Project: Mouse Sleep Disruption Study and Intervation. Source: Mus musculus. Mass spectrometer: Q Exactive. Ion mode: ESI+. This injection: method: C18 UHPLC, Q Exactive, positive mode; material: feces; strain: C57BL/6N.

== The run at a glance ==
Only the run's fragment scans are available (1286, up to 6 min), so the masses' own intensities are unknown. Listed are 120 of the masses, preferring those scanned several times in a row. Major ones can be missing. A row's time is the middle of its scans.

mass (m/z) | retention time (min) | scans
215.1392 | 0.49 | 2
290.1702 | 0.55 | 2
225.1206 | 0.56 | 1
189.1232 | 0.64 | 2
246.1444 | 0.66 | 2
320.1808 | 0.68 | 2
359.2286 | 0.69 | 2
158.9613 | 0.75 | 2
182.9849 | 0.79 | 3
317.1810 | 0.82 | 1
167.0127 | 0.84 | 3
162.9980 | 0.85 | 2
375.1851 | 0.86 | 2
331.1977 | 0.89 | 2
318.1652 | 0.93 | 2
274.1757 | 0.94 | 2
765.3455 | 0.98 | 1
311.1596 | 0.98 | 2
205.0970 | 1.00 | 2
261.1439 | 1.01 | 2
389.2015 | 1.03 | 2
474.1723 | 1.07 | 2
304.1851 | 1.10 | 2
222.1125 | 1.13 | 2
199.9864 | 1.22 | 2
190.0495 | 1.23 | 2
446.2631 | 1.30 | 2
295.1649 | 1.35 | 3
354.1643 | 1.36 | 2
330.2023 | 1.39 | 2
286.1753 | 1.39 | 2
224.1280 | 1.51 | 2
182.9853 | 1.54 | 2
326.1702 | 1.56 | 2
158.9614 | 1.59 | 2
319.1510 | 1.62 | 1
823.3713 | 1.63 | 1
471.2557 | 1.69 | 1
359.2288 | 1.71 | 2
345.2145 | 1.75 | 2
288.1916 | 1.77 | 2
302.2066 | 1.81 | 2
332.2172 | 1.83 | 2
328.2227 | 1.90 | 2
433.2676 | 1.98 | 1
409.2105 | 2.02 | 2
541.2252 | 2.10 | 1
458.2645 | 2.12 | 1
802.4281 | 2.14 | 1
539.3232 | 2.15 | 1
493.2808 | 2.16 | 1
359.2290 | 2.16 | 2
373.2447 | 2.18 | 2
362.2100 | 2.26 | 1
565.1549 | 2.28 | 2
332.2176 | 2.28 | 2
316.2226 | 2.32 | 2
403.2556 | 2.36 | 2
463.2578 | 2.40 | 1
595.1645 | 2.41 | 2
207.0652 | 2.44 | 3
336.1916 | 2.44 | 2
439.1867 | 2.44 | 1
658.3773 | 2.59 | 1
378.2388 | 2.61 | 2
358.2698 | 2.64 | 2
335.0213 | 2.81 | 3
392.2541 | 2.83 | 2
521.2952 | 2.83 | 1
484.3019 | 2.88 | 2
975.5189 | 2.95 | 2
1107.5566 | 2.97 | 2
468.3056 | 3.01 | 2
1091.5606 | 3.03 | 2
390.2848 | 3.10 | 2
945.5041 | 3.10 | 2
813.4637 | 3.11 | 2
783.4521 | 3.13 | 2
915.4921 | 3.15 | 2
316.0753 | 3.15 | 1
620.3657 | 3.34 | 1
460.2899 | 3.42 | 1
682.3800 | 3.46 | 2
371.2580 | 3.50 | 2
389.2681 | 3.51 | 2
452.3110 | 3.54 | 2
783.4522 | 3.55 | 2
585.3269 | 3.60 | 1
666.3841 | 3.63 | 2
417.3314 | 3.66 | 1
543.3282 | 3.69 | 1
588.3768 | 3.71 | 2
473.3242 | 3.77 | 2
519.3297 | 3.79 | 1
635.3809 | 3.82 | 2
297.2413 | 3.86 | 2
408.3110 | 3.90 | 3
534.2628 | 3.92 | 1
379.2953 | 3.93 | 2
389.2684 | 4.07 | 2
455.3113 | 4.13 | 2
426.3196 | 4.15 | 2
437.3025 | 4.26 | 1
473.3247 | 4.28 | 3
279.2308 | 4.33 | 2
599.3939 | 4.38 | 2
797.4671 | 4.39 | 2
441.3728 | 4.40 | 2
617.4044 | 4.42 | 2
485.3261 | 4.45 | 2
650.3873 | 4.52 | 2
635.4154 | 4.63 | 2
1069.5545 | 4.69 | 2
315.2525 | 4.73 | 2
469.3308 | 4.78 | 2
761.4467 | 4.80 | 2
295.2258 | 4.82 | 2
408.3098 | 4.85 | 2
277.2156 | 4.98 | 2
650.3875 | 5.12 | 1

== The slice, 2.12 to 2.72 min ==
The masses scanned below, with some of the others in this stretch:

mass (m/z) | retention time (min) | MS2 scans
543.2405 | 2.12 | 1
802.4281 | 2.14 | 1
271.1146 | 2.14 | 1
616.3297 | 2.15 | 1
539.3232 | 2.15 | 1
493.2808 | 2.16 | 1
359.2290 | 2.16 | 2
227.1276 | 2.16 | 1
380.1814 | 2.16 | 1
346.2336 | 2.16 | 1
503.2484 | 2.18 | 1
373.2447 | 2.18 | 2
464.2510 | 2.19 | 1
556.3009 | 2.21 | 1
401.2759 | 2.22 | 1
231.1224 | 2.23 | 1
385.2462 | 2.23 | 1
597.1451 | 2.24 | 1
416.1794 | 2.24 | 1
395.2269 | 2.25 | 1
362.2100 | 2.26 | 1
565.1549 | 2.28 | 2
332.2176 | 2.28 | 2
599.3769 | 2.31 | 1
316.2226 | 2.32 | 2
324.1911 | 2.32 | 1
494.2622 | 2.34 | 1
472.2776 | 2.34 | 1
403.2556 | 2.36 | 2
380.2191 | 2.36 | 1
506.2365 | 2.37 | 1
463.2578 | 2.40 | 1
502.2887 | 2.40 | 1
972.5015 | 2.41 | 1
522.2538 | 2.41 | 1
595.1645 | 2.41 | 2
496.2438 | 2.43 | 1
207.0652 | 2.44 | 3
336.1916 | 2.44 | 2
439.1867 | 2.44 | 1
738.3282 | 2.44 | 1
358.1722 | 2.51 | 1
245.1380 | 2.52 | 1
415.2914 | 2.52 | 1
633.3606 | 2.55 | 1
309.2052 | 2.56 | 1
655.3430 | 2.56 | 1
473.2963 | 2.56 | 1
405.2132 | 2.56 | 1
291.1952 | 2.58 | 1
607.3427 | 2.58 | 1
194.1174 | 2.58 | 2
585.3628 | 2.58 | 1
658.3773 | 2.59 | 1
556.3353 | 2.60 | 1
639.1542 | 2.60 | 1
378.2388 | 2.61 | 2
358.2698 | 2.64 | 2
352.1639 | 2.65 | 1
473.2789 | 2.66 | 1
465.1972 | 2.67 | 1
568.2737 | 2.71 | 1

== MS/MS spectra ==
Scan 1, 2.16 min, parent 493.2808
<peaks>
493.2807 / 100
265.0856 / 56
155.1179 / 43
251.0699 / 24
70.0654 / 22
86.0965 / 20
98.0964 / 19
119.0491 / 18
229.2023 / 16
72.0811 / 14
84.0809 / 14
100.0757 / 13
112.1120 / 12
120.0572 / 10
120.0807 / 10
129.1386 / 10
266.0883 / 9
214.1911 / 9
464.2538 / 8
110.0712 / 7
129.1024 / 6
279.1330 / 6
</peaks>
Tentatively O=C1C2c3cc(ccc3OC2c2ccc(O)cc2)C2CC(O)=NCCCN1CCCCNCCCN2 or a related isomer (C28H36N4O4, [M+H]+).
Possible structures for C28H36N4O4 [M+H]+ (probability):
- O=C1C2c3cc(ccc3OC2c2ccc(O)cc2)C2CC(O)=NCCCN1CCCCNCCCN2 (35%)
- O=C1CC2NCCCNCCCCN(CCCN1)C(=O)C=Cc1ccc(O)c(c1)Oc1ccc2cc1 (12%)
- O=C1CC2NCCCNCCCCN(CCCN1)C(=O)C1c3c(cccc32)OC1c1ccc(O)cc1 (11%)
- O=C1CC2NCCCCNCCCN(CCCN1)C(=O)C1c3cc2ccc3OC1c1ccc(O)cc1 (6%)
- other (36%)
Assigned peaks:
- 493.2807 precursor
- 464.2538 C27H34N3O4+ (CH3N lost)
- 279.1330 C14H19N2O4+
- 265.0856 C17H13O3+
- 251.0699 C16H11O3+
- 229.2023 C11H25N4O+
- 214.1911 C11H24N3O+
- 155.1179 C8H15N2O+
- 129.1386 C7H17N2+
- 129.1024 C6H13N2O+
- 120.0807 C8H10N+
- 120.0572 C8H8O+•
- 119.0491 C8H7O+
- 112.1120 C7H14N+
- 110.0712 C5H8N3+
- 100.0757 C5H10NO+
- 98.0964 C6H12N+
- 86.0965 C5H12N+
- 84.0809 C5H10N+
- 72.0811 C4H10N+
- 70.0654 C4H8N+

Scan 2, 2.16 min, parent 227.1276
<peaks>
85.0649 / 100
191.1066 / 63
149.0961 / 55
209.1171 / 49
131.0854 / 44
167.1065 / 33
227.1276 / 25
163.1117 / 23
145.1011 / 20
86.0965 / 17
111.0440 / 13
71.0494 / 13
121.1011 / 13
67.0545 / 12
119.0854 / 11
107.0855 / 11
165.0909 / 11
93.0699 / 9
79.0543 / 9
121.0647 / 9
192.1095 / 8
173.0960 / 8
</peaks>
Neutral losses: H2O to 209.1171, 2 H2O to 191.1066, C2H4O2 to 167.1065, CH2O2 + H2O to 163.1117. By mass alone: 121.1011 C9H13+, 119.0854 C9H11+, 107.0855 C8H11+, 93.0699 C7H9+, 86.0965 C5H12N+, 79.0543 C6H7+, 71.0494 C4H7O+, 67.0545 C5H7+. Commonly read as 86.0965 (leucine or isoleucine immonium), though other structures fit.

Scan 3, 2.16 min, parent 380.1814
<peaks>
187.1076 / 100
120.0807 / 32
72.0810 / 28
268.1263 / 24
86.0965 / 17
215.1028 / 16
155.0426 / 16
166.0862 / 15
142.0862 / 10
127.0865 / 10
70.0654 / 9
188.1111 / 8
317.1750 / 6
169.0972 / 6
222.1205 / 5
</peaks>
Tentatively Asp-Val-Phe, CC(C)C(NC(=O)C(N)CC(=O)O)C(=O)NC(Cc1ccccc1)C(=O)O or a related isomer (C18H25N3O6, [M+H]+).
Assigned peaks:
- 215.1028 C9H15N2O4+
- 187.1076 C8H15N2O3+
- 169.0972 C8H13N2O2+
- 166.0862 C9H12NO2+
- 142.0862 C7H12NO2+
- 127.0865 C6H11N2O+
- 120.0807 C8H10N+
- 86.0965 C5H12N+
- 72.0810 C4H10N+
- 70.0654 C4H8N+

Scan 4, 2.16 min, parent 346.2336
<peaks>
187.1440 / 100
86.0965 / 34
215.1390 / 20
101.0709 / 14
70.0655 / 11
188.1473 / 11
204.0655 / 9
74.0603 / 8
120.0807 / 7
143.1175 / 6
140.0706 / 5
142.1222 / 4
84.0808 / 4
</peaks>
Ion C16H32N3O5+, likely [M+H]+ of C16H31N3O5; structure open. Class: Polypeptides.
Possible structures for C16H31N3O5 [M+H]+ (probability):
- Thr-Ile-Ile, CCC(C)C(NC(=O)C(NC(=O)C(N)C(C)O)C(C)CC)C(=O)O (13%)
- Thr-Ile-Leu, CCC(C)C(NC(=O)C(N)C(C)O)C(=O)NC(CC(C)C)C(=O)O (7%)
- Thr-Leu-Ile, CCC(C)C(NC(=O)C(CC(C)C)NC(=O)C(N)C(C)O)C(=O)O (5%)
- other (75%)
Assigned peaks:
- 215.1390 C10H19N2O3+
- 187.1440 C9H19N2O2+
- 143.1175 C7H15N2O+
- 142.1222 C8H16NO+
- 140.0706 C7H10NO2+
- 120.0807 C8H10N+
- 101.0709 C4H9N2O+
- 86.0965 C5H12N+
- 84.0808 C5H10N+
- 74.0603 C3H8NO+
- 70.0655 C4H8N+

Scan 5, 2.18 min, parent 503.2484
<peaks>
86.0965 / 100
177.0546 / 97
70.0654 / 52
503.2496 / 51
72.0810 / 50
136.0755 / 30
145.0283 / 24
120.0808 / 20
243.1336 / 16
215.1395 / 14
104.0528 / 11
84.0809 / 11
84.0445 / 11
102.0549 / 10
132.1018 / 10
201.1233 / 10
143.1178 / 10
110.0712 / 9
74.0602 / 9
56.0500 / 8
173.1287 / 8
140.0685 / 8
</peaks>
Tentative composition C25H35N4O7+. This ion alone may not settle the call.
Assigned peaks:
- 503.2496 precursor
- 243.1336 C11H19N2O4+
- 215.1395 C10H19N2O3+
- 201.1233 C9H17N2O3+
- 177.0546 C10H9O3+
- 173.1287 C8H17N2O2+
- 145.0283 C9H5O2+
- 143.1178 C7H15N2O+
- 136.0755 C8H10NO+
- 132.1018 C6H14NO2+
- 120.0808 C8H10N+
- 110.0712 C5H8N3+
- 102.0549 C4H8NO2+
- 86.0965 C5H12N+
- 84.0809 C5H10N+
- 84.0445 C4H6NO+
- 74.0602 C3H8NO+
- 72.0810 C4H10N+
- 70.0654 C4H8N+
- 56.0500 C3H6N+

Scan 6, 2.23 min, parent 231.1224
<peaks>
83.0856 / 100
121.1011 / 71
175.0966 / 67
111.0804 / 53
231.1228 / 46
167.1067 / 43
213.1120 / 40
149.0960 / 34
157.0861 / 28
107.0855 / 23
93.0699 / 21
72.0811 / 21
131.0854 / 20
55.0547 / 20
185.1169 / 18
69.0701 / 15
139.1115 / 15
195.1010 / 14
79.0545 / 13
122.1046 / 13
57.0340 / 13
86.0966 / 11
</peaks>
Neutral losses: H2O to 213.1120, CH2O2 to 185.1169, CH2O2 + H2O to 167.1067, C6H10O5 to 69.0701. By mass alone: 157.0861 C8H13O3+, 121.1011 C9H13+, 107.0855 C8H11+, 93.0699 C7H9+, 86.0966 C5H12N+, 83.0856 C6H11+, 79.0545 C6H7+, 72.0811 C4H10N+, 69.0701 C5H9+, 57.0340 C3H5O+, 55.0547 C4H7+.

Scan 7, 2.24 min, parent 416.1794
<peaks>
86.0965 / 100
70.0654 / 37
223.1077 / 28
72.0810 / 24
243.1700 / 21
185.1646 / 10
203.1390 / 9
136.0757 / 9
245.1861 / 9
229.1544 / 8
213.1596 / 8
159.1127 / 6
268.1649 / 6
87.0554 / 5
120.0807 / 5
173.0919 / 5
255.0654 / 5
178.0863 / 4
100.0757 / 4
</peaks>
Tentatively Tyr-Ser-Phe, NC(Cc1ccc(O)cc1)C(=O)NC(CO)C(=O)NC(Cc1ccccc1)C(=O)O or a related isomer (C21H25N3O6, [M+H]+).
Possible structures for C21H25N3O6 [M+H]+ (probability):
- Tyr-Ser-Phe, NC(Cc1ccc(O)cc1)C(=O)NC(CO)C(=O)NC(Cc1ccccc1)C(=O)O (23%)
- Ser-Tyr-Phe, NC(CO)C(=O)NC(Cc1ccc(O)cc1)C(=O)NC(Cc1ccccc1)C(=O)O (5%)
- other (72%)
Assigned peaks:
- 268.1649 C13H22N3O3+
- 255.0654 C15H11O4+
- 229.1544 C11H21N2O3+
- 223.1077 C11H15N2O3+
- 213.1596 C11H21N2O2+
- 203.1390 C9H19N2O3+
- 178.0863 C10H12NO2+
- 173.0919 C7H13N2O3+
- 159.1127 C7H15N2O2+
- 136.0757 C8H10NO+
- 120.0807 C8H10N+
- 100.0757 C5H10NO+
- 87.0554 C3H7N2O+
- 86.0965 C5H12N+
- 72.0810 C4H10N+
- 70.0654 C4H8N+

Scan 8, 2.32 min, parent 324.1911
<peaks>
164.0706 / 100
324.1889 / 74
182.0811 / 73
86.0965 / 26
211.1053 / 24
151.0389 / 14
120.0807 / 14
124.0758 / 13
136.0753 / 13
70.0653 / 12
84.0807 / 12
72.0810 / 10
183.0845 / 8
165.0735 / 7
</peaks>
Tentative composition C14H27N3NaO4+. This scan alone may not settle the call.
Assigned peaks:
- 324.1889 precursor
- 211.1053 C8H16N2NaO3+
- 182.0811 C9H12NO3+
- 164.0706 C9H10NO2+
- 151.0389 C8H7O3+
- 136.0753 C8H10NO+
- 124.0758 C7H10NO+
- 120.0807 C8H10N+
- 86.0965 C5H12N+
- 84.0807 C5H10N+
- 72.0810 C4H10N+
- 70.0653 C4H8N+

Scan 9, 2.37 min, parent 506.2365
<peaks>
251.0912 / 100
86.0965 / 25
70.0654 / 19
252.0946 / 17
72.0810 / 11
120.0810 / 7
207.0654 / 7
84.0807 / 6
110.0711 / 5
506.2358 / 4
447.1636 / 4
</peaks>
Tentative composition C26H36NO9+.
Assigned peaks:
- 506.2358 precursor
- 447.1636 C23H27O9+ (C3H9N lost)
- 251.0912 C13H15O5+
- 207.0654 C11H11O4+
- 120.0810 C8H10N+
- 86.0965 C5H12N+
- 84.0807 C5H10N+
- 72.0810 C4H10N+
- 70.0654 C4H8N+

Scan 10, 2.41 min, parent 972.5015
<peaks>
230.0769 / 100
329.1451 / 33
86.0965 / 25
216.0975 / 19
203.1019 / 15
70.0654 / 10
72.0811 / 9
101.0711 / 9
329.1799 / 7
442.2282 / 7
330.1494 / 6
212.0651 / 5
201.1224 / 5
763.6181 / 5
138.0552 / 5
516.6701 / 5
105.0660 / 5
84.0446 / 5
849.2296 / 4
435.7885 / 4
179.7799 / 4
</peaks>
By mass alone: 138.0552 C7H8NO2+, 101.0711 C4H9N2O+, 86.0965 C5H12N+, 72.0811 C4H10N+, 70.0654 C4H8N+. Commonly read as 86.0965 (leucine or isoleucine immonium), though other structures fit.

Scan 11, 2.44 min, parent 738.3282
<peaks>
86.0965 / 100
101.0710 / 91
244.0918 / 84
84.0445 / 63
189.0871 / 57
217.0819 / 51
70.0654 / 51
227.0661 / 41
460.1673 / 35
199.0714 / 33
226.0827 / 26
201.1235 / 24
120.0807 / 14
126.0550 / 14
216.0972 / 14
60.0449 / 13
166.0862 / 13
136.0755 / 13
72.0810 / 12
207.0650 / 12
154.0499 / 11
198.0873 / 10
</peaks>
The ion is C32H48N7O13+. Class: Carboxylic acids and derivatives.
Assigned peaks:
- 460.1673 C17H26N5O10+
- 244.0918 C9H14N3O5+
- 216.0972 C8H14N3O4+
- 207.0650 C11H11O4+
- 201.1235 C9H17N2O3+
- 198.0873 C8H12N3O3+
- 166.0862 C9H12NO2+
- 154.0499 C7H8NO3+
- 136.0755 C8H10NO+
- 126.0550 C6H8NO2+
- 120.0807 C8H10N+
- 101.0710 C4H9N2O+
- 86.0965 C5H12N+
- 84.0445 C4H6NO+
- 72.0810 C4H10N+
- 70.0654 C4H8N+
- 60.0449 C2H6NO+

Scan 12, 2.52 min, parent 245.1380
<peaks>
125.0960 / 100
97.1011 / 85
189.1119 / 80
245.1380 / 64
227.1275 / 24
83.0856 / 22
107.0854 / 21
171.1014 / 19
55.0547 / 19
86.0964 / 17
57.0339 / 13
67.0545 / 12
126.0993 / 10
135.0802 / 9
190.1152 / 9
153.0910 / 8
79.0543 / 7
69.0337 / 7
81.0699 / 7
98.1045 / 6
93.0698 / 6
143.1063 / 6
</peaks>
C12H21O5+ fits the precursor's mass; [M+H]+ of C12H20O5. Structure not assigned.
Assigned peaks:
- 245.1380 precursor
- 227.1275 C12H19O4+ (H2O lost)
- 189.1119 C9H17O4+ (C3H4O lost)
- 171.1014 C9H15O3+ (C3H6O2 lost)
- 153.0910 C9H13O2+ (C3H8O3 lost)
- 143.1063 C8H15O2+
- 135.0802 C9H11O+
- 125.0960 C8H13O+
- 107.0854 C8H11+
- 97.1011 C7H13+
- 93.0698 C7H9+
- 83.0856 C6H11+
- 81.0699 C6H9+
- 79.0543 C6H7+
- 69.0337 C4H5O+
- 67.0545 C5H7+
- 57.0339 C3H5O+
- 55.0547 C4H7+

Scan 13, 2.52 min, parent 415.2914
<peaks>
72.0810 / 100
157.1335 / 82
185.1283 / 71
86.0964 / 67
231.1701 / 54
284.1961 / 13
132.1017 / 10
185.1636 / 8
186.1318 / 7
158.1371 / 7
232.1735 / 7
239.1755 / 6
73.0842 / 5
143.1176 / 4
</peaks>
Ion C20H39N4O5+, likely [M+H]+ of C20H38N4O5; structure open.
Possible structures for C20H38N4O5 [M+H]+ (probability):
- CCC(C)C(NC(=O)C(NC(=O)C(NC(=O)C(C)N)C(C)CC)C(C)C)C(=O)O (in silico) (7%)
- CCC(C)C(NC(=O)C(C)N)C(=O)NC(C(=O)NC(CC(C)C)C(=O)O)C(C)C (in silico) (3%)
- other (90%)
Assigned peaks:
- 284.1961 C14H26N3O3+
- 239.1755 C13H23N2O2+
- 231.1701 C11H23N2O3+
- 185.1636 C10H21N2O+
- 185.1283 C9H17N2O2+
- 157.1335 C8H17N2O+
- 143.1176 C7H15N2O+
- 132.1017 C6H14NO2+
- 86.0964 C5H12N+
- 72.0810 C4H10N+

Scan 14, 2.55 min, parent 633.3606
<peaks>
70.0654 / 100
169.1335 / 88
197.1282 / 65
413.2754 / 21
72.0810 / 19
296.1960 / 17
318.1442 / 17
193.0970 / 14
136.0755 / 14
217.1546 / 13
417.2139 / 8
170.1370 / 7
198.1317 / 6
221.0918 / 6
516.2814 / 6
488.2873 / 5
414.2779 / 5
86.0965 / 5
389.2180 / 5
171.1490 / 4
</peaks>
Ion C31H49N6O8+, likely [M+H]+ of C31H48N6O8; structure open.
Possible structures for C31H48N6O8 [M+H]+ (probability):
- CC(C)C(NC(=O)C(NC(=O)C(NC(=O)C1CCCN1C(=O)C(Cc1ccc(O)cc1)NC(=O)CN)C(C)C)C(C)C)C(=O)O (in silico) (22%)
- other (78%)
Assigned peaks:
- 516.2814 C26H38N5O6+
- 488.2873 C25H38N5O5+
- 417.2139 C21H29N4O5+
- 413.2754 C20H37N4O5+
- 318.1442 C16H20N3O4+
- 296.1960 C15H26N3O3+
- 221.0918 C11H13N2O3+
- 217.1546 C10H21N2O3+
- 197.1282 C10H17N2O2+
- 193.0970 C10H13N2O2+
- 171.1490 C9H19N2O+
- 169.1335 C9H17N2O+
- 136.0755 C8H10NO+
- 86.0965 C5H12N+
- 72.0810 C4H10N+
- 70.0654 C4H8N+

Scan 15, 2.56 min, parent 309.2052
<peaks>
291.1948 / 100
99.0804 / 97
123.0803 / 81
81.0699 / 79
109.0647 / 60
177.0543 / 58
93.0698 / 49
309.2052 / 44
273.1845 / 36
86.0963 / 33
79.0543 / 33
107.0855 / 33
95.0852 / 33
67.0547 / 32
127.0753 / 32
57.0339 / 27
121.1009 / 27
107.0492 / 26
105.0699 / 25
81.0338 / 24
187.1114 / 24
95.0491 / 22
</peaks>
Neutral losses: H2O to 291.1948, 2 H2O to 273.1845. By mass alone: 121.1009 C9H13+, 107.0855 C8H11+, 105.0699 C8H9+, 95.0852 C7H11+, 93.0698 C7H9+, 86.0963 C5H12N+, 81.0699 C6H9+, 81.0338 C5H5O+, 79.0543 C6H7+, 67.0547 C5H7+, 57.0339 C3H5O+. Commonly read as 86.0963 (leucine or isoleucine immonium), though other structures fit.

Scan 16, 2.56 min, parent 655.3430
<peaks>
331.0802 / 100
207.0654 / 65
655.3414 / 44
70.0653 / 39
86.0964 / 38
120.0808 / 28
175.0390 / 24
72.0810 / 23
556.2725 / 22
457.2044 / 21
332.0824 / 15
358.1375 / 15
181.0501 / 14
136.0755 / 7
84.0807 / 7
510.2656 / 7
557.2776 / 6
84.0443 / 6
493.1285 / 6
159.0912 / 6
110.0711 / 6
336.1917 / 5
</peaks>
Comes out with scan 14, and the two masses fit one molecule, C31H48N6O8, as [M+H]+ there and [M+Na]+ here. That would make the ion C31H48N6NaO8+.
Assigned peaks:
- 655.3414 precursor
- 556.2725 C26H39N5NaO7+ (C5H9NO lost)
- 175.0390 C10H7O3+
- 159.0912 C10H11N2+
- 136.0755 C8H10NO+
- 120.0808 C8H10N+
- 110.0711 C5H8N3+
- 86.0964 C5H12N+
- 84.0807 C5H10N+
- 84.0443 C4H6NO+
- 72.0810 C4H10N+
- 70.0653 C4H8N+

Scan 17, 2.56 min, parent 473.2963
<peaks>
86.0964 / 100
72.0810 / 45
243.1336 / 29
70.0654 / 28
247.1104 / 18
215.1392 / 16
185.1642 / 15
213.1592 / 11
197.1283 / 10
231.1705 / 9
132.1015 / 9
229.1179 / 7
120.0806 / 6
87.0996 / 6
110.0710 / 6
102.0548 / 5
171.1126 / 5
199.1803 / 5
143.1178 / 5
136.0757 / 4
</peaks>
The ion is C22H41N4O7+.
Assigned peaks:
- 243.1336 C11H19N2O4+
- 231.1705 C11H23N2O3+
- 229.1179 C10H17N2O4+
- 215.1392 C10H19N2O3+
- 213.1592 C11H21N2O2+
- 199.1803 C11H23N2O+
- 197.1283 C10H17N2O2+
- 185.1642 C10H21N2O+
- 171.1126 C8H15N2O2+
- 143.1178 C7H15N2O+
- 136.0757 C8H10NO+
- 132.1015 C6H14NO2+
- 120.0806 C8H10N+
- 110.0710 C5H8N3+
- 102.0548 C4H8NO2+
- 86.0964 C5H12N+
- 72.0810 C4H10N+
- 70.0654 C4H8N+

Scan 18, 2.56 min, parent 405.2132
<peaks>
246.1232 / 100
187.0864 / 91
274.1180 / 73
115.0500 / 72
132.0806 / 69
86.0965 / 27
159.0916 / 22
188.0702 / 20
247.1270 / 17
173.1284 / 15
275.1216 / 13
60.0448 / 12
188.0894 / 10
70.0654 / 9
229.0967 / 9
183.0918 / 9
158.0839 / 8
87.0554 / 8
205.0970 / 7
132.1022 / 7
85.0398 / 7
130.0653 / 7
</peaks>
Tentatively CCC(C)C(NC(=O)C(Cc1c[nH]c2ccccc12)NC(=O)C(N)CO)C(=O)O or a related isomer (C20H28N4O5, [M+H]+).
Possible structures for C20H28N4O5 [M+H]+ (probability):
- CCC(C)C(NC(=O)C(Cc1c[nH]c2ccccc12)NC(=O)C(N)CO)C(=O)O (14%)
- CC(C)CC(NC(=O)C(Cc1c[nH]c2ccccc12)NC(=O)C(N)CO)C(=O)O (10%)
- other (76%)
Assigned peaks:
- 274.1180 C14H16N3O3+
- 246.1232 C13H16N3O2+
- 229.0967 C13H13N2O2+
- 205.0970 C11H13N2O2+
- 188.0702 C11H10NO2+
- 187.0864 C11H11N2O+
- 183.0918 C12H11N2+
- 173.1284 C8H17N2O2+
- 159.0916 C10H11N2+
- 132.1022 C6H14NO2+
- 132.0806 C9H10N+
- 130.0653 C9H8N+
- 115.0500 C4H7N2O2+
- 87.0554 C3H7N2O+
- 86.0965 C5H12N+
- 85.0398 C3H5N2O+
- 70.0654 C4H8N+
- 60.0448 C2H6NO+

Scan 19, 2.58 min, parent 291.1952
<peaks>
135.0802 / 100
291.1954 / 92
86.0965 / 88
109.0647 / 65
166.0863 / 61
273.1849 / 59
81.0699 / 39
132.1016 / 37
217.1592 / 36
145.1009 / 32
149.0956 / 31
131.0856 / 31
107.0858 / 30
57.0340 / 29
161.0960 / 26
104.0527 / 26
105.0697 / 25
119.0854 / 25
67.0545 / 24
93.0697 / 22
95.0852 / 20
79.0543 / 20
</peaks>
Neutral losses: H2O to 273.1849. By mass alone: 145.1009 C11H13+, 131.0856 C10H11+, 119.0854 C9H11+, 107.0858 C8H11+, 105.0697 C8H9+, 95.0852 C7H11+, 93.0697 C7H9+, 86.0965 C5H12N+, 81.0699 C6H9+, 79.0543 C6H7+, 67.0545 C5H7+, 57.0340 C3H5O+. Commonly read as 86.0965 (leucine or isoleucine immonium), though other structures fit.

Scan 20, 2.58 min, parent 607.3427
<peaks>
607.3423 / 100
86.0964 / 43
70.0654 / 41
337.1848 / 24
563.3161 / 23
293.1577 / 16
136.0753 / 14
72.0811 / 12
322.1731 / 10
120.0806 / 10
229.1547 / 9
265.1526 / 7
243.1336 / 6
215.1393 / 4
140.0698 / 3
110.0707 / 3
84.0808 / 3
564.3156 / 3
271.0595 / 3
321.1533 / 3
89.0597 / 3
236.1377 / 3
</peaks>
By mass alone: 120.0806 C8H10N+, 110.0707 C5H8N3+, 89.0597 C4H9O2+, 86.0964 C5H12N+, 84.0808 C5H10N+, 72.0811 C4H10N+, 70.0654 C4H8N+. Commonly read as 120.0806 (phenylalanine immonium), 86.0964 (leucine or isoleucine immonium), 70.0654 (proline immonium), though other structures fit.

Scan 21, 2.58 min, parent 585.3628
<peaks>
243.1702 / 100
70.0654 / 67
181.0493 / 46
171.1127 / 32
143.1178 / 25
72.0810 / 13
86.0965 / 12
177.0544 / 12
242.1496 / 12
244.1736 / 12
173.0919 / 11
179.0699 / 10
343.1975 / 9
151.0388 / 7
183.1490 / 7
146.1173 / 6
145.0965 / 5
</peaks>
By mass alone: 173.0919 C7H13N2O3+, 145.0965 C6H13N2O2+, 86.0965 C5H12N+, 72.0810 C4H10N+, 70.0654 C4H8N+. Commonly read as 70.0654 (proline immonium), though other structures fit. Tentative formulas, best first: C32H49N4O6+ 0.12.

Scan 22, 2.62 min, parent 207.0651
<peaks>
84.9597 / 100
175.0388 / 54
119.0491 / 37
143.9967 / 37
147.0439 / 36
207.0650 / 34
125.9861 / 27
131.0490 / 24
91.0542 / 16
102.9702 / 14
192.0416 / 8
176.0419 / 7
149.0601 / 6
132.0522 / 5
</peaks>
[M+H-H2O]+ of C11H12O5; best candidate, uncertain: Sinapic acid, COc1cc(C=CC(=O)O)cc(OC)c1O.

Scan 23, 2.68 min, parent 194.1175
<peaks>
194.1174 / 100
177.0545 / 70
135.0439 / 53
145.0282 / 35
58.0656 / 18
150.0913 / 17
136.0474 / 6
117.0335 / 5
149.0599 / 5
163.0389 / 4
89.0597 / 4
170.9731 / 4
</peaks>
Tentative composition C11H16NO2+.

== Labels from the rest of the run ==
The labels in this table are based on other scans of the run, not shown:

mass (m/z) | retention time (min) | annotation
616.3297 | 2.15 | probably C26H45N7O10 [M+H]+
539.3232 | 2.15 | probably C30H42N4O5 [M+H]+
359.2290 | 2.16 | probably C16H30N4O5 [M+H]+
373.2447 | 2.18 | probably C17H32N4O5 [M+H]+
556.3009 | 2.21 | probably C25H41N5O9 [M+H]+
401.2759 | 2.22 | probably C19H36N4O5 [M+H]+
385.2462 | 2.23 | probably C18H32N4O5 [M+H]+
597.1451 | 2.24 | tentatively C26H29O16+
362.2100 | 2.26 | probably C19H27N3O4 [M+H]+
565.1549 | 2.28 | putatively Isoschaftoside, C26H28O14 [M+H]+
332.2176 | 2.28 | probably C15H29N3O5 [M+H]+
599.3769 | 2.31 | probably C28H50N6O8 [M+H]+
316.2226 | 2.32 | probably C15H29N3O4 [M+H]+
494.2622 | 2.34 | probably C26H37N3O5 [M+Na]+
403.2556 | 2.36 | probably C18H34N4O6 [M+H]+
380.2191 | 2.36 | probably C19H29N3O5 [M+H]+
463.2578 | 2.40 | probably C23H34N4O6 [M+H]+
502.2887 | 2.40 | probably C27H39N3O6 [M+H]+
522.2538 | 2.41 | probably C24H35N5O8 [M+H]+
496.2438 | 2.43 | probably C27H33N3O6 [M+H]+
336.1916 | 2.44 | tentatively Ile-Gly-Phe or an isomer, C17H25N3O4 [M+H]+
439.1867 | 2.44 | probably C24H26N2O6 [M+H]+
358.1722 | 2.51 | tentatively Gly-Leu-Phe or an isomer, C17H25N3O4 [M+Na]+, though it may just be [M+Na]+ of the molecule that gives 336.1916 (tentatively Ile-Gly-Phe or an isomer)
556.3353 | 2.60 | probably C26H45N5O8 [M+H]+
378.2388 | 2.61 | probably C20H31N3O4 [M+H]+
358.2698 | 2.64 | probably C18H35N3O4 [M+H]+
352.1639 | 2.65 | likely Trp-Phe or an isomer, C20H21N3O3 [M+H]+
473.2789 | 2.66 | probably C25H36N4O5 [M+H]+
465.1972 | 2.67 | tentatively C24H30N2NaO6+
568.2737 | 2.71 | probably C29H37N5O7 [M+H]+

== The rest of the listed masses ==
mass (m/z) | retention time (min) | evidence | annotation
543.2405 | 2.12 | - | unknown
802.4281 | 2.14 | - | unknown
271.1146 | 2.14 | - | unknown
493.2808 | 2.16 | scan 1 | tentatively O=C1C2c3cc(ccc3OC2c2ccc(O)cc2)C2CC(O)=NCCCN1CCCCNCCCN2 or an isomer, C28H36N4O4 [M+H]+
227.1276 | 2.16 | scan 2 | unknown
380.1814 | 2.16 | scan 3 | tentatively Asp-Val-Phe or an isomer, C18H25N3O6 [M+H]+
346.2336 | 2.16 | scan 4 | probably C16H31N3O5 [M+H]+
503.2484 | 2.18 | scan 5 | tentatively C25H35N4O7+
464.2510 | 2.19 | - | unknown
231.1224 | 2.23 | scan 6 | unknown
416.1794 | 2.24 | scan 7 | tentatively Tyr-Ser-Phe or an isomer, C21H25N3O6 [M+H]+
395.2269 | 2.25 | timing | probably [M+Na]+ of the molecule that gives 373.2447 (C17H32N4O5)
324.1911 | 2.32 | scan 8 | tentatively C14H27N3NaO4+
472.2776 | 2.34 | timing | probably [M+H]+ of the molecule that gives 494.2622 (C26H37N3O5)
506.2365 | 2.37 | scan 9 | tentatively C26H36NO9+
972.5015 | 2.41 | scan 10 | unknown
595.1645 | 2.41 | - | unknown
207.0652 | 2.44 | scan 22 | tentatively Sinapic acid, C11H12O5 [M+H-H2O]+
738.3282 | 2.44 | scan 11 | C32H48N7O13+
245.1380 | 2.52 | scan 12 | probably C12H20O5 [M+H]+
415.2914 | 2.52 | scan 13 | probably C20H38N4O5 [M+H]+
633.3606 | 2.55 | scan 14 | probably C31H48N6O8 [M+H]+
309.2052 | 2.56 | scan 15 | unknown
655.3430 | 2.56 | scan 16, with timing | probably [M+Na]+ of the molecule that gives 633.3606 (C31H48N6O8)
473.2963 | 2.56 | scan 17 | C22H41N4O7+
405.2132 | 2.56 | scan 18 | tentatively CCC(C)C(NC(=O)C(Cc1c[nH]c2ccccc12)NC(=O)C(N)CO)C(=O)O or an isomer, C20H28N4O5 [M+H]+
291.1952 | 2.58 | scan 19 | unknown
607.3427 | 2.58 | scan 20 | unknown
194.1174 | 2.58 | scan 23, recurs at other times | tentatively C11H16NO2+ (perhaps background, or a peak's tail)
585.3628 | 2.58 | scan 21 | unknown
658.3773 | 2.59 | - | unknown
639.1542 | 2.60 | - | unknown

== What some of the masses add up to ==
- At 2.18 min, 2 masses probably come from one molecule, C17H32N4O5: 373.2447 [M+H]+ and 395.2269 [M+Na]+.
- At 2.34 min, 2 masses probably come from one molecule, C26H37N3O5: 494.2622 [M+Na]+ and 472.2776 [M+H]+.
- At 2.55 min, 2 masses probably come from one molecule, C31H48N6O8: 633.3606 [M+H]+ and 655.3430 [M+Na]+.